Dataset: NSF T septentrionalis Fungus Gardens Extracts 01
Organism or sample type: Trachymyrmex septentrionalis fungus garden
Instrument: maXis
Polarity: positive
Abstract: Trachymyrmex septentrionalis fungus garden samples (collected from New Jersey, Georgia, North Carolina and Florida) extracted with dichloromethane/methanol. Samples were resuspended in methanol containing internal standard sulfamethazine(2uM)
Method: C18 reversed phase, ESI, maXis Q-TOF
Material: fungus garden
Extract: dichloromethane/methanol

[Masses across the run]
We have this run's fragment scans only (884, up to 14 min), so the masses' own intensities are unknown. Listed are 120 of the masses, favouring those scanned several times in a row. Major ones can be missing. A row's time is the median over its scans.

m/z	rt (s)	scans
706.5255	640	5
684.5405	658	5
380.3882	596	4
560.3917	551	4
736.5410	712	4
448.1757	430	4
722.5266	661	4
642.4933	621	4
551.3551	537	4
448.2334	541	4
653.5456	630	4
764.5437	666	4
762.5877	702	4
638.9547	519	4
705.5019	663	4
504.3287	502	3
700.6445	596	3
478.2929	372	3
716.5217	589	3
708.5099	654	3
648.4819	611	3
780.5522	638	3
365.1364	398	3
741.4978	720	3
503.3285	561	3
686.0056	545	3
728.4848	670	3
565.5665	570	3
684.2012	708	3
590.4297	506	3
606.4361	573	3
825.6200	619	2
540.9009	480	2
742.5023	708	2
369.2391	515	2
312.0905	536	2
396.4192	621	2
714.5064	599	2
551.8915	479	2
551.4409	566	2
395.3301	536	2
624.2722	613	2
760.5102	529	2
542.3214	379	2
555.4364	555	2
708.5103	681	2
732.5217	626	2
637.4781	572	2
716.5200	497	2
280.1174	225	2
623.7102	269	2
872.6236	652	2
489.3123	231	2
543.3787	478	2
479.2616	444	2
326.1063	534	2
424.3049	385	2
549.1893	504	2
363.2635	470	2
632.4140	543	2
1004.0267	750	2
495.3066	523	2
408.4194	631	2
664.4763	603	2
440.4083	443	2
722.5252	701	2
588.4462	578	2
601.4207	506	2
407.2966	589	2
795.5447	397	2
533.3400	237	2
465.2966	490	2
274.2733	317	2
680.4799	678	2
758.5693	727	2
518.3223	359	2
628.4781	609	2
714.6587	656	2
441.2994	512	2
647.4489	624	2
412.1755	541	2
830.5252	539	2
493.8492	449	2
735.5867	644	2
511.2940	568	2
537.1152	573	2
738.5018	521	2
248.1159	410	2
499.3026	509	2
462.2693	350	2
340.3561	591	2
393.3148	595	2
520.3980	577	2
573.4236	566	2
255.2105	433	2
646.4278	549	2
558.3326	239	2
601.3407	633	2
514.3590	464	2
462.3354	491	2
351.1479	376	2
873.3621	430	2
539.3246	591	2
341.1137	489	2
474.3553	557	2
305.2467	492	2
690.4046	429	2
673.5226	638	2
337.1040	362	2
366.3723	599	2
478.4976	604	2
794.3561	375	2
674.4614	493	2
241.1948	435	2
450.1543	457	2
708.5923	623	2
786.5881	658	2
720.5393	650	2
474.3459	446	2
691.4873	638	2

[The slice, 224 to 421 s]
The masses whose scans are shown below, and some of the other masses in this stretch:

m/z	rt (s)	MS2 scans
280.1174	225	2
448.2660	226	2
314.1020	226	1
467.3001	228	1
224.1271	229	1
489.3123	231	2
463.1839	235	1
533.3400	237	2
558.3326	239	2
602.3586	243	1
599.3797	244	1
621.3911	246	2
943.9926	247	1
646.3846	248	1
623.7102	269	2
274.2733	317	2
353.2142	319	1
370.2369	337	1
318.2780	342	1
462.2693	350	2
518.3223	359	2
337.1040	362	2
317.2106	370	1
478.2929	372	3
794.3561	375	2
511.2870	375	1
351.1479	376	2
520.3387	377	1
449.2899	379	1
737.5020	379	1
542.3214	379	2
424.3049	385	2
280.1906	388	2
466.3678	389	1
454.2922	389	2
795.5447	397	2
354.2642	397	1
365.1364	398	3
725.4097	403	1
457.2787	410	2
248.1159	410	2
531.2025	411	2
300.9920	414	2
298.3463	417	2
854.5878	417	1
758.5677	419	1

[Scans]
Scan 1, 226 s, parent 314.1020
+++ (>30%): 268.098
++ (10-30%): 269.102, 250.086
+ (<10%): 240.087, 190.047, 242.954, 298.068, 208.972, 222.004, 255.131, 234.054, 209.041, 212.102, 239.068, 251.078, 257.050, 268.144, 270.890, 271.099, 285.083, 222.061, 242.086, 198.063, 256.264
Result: Best ion formula, uncertain: C17H16NO5+. A better scan would help confirm this.

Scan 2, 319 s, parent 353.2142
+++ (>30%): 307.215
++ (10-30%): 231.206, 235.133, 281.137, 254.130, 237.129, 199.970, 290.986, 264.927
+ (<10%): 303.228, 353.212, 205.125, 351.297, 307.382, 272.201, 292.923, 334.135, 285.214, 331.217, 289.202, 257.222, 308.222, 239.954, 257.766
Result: Best ion formula, uncertain: C20H33O3S+. Some main peaks are unassigned, so the spectrum may be mixed.

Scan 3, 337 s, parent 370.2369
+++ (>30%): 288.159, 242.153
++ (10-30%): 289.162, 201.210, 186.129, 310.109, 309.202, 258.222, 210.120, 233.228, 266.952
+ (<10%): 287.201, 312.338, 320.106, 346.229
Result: Best ion formula, uncertain: C23H32NO3+.
Peaks:
288.159 C17H22NO3+ loss of C6H10
287.201 C19H27O2+ loss of C4H5NO
258.222 C18H28N+ loss of C5H4O3
242.153 C16H20NO+ loss of C7H12O2

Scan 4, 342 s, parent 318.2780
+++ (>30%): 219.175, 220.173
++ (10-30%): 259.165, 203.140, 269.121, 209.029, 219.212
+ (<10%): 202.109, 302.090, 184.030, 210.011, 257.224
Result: Composition C21H36NO+; not identified further. A better scan would help confirm this.
Peaks:
219.175 C15H23O+ loss of C6H13N

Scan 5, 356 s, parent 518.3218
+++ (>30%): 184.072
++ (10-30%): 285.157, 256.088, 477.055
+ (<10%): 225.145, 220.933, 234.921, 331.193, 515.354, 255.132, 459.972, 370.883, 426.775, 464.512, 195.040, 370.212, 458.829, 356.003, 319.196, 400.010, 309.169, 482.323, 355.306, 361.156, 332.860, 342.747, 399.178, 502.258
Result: Tentatively the lipid LPC 18:3 (C26H48NO7P, [M+H]+). A better scan would help confirm this.
Peaks:
184.072 C5H15NO4P+

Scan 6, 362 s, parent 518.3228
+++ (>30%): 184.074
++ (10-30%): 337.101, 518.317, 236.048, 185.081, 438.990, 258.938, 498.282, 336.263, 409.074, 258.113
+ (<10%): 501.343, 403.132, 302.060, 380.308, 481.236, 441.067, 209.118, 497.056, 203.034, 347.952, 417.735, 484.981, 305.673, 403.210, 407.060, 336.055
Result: Tentatively the lipid LPC 18:3 (C26H48NO7P, [M+H]+).
Peaks:
258.113 C15H16NO3+
236.048 C11H11NO3P+
209.118 C12H17O3+
203.034 C11H7O4+
185.081 C9H13O4+
184.074 C5H15NO4P+

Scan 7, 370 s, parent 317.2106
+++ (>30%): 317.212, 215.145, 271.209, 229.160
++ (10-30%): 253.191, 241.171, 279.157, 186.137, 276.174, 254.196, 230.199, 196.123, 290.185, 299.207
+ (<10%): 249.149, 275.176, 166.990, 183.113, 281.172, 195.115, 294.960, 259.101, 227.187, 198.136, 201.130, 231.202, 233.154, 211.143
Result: Best ion formula, uncertain: C20H29O3+.

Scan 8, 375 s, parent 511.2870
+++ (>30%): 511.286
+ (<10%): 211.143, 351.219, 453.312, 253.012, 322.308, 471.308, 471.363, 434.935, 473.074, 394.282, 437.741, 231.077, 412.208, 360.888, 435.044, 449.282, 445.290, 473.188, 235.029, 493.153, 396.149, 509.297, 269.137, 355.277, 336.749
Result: Best ion formula, uncertain: C25H44NaO9+. This ion alone may not settle the call.

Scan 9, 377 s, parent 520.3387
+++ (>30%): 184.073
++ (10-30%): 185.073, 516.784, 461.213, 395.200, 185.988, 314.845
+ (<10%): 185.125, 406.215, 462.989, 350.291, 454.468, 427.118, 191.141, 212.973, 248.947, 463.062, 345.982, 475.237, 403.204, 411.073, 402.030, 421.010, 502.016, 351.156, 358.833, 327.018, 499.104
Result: Tentatively the lipid LPC 18:2 (C26H50NO7P, [M+H]+).
Peaks:
351.156 C15H28O7P+ loss of C11H23N
184.073 C5H15NO4P+

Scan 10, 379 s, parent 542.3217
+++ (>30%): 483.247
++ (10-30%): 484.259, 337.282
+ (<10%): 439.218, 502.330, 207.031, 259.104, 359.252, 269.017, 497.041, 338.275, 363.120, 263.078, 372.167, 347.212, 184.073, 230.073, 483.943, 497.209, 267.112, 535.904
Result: Appears at about the same time as scan 9, and the two masses fit one molecule, C26H50NO7P, as [M+H]+ there and [M+Na]+ here. So this ion is probably C26H50NNaO7P+.
Peaks:
502.330 C26H49NO6P+ loss of HNaO
483.247 C23H41NaO7P+ loss of C3H9N

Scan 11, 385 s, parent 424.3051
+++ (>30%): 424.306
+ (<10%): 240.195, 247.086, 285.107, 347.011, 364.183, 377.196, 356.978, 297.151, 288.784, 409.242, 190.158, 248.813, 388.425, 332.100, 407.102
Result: Best ion formula, uncertain: C24H42NO5+.

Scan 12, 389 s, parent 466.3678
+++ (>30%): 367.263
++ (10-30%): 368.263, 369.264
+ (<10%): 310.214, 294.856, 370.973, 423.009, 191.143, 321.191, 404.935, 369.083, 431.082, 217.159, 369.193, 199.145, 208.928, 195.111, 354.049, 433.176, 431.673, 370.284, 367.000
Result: Tentative formulas, best first: C31H48NO2+, score 0.14. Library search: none.

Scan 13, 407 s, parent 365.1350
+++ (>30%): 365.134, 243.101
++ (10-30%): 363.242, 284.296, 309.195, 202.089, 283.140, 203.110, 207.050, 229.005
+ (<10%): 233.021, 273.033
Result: Best ion formula, uncertain: C20H22NaO5+.

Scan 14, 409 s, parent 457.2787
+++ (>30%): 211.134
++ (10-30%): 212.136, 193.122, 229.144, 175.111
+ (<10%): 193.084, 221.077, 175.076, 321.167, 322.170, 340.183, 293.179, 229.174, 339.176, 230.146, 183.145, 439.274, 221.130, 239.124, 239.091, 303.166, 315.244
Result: Composition C24H41O8+; not identified further. A better scan would help confirm this.

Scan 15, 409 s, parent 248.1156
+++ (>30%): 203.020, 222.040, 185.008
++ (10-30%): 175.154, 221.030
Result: Best ion formula, uncertain: C10H19ClN3O2+. Some main peaks are unassigned, so the spectrum may be mixed.

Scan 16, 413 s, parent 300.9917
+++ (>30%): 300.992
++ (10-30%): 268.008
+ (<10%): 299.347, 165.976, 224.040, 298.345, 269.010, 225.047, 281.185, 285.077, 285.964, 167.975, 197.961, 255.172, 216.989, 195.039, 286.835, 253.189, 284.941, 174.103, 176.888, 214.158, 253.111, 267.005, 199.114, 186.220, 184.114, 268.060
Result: Composition C14H9N2S3+; not identified further. A better scan would help confirm this.

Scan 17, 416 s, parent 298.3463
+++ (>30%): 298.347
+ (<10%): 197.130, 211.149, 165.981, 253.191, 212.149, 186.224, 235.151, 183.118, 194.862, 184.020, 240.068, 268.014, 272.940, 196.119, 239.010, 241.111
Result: Best ion formula, uncertain: C20H44N+.

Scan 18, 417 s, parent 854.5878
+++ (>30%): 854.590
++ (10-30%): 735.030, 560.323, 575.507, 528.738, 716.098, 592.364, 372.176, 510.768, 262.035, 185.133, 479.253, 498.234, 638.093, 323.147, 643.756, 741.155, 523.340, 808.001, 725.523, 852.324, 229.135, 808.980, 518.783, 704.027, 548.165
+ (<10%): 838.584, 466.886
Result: Best ion formula, uncertain: C45H86NNaO10P+. This ion alone may not settle the call.

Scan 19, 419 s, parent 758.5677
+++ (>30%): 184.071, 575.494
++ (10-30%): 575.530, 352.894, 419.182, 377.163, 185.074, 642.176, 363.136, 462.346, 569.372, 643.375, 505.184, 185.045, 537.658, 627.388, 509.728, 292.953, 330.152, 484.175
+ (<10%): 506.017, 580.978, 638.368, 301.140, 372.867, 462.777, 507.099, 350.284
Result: Composition C42H81NO8P+; not identified further.

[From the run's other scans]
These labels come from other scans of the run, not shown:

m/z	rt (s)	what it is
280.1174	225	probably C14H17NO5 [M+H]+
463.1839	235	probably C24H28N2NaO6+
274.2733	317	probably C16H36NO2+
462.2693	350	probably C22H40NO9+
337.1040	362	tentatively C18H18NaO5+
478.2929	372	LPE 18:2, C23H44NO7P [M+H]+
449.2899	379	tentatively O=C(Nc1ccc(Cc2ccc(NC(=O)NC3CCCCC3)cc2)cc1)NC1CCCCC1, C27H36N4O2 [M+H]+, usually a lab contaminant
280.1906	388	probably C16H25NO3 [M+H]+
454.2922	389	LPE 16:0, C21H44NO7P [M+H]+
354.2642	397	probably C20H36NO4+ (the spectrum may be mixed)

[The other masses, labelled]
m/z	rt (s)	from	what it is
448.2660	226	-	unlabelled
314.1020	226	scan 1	tentatively C17H16NO5+
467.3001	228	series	probably a PEG-type polymer or detergent, one of a series 44.026 Da apart in neutral mass
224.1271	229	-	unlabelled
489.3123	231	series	probably a PEG-type polymer or detergent, one of a series 44.026 Da apart in neutral mass
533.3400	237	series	probably a PEG-type polymer or detergent, one of a series 44.026 Da apart in neutral mass
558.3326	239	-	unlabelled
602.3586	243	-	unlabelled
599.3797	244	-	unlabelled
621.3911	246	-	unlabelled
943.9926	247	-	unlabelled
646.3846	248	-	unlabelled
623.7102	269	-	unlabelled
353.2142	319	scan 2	tentatively C20H33O3S+ (the spectrum may be mixed)
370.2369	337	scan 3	tentatively C23H32NO3+
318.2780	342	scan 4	probably C21H36NO+
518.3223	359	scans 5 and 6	tentatively LPC 18:3, C26H48NO7P [M+H]+
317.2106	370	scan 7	tentatively C20H29O3+
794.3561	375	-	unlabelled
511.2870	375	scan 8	tentatively C25H44NaO9+
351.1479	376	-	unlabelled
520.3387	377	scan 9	tentatively LPC 18:2, C26H50NO7P [M+H]+
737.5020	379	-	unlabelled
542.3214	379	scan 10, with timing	probably [M+Na]+ of the molecule that gives 520.3387 (tentatively LPC 18:2)
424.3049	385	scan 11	tentatively C24H42NO5+
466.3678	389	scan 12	unlabelled
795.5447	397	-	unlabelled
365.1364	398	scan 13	tentatively C20H22NaO5+
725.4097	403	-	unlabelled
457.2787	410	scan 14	probably C24H41O8+
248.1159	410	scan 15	tentatively C10H19ClN3O2+ (the spectrum may be mixed)
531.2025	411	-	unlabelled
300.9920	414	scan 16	probably C14H9N2S3+
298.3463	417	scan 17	tentatively C20H44N+
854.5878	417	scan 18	tentatively C45H86NNaO10P+
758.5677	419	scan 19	probably C42H81NO8P+

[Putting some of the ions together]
- At 377 s, 2 masses probably come from one molecule, tentatively LPC 18:2 (C26H50NO7P): 520.3387 [M+H]+ and 542.3214 [M+Na]+.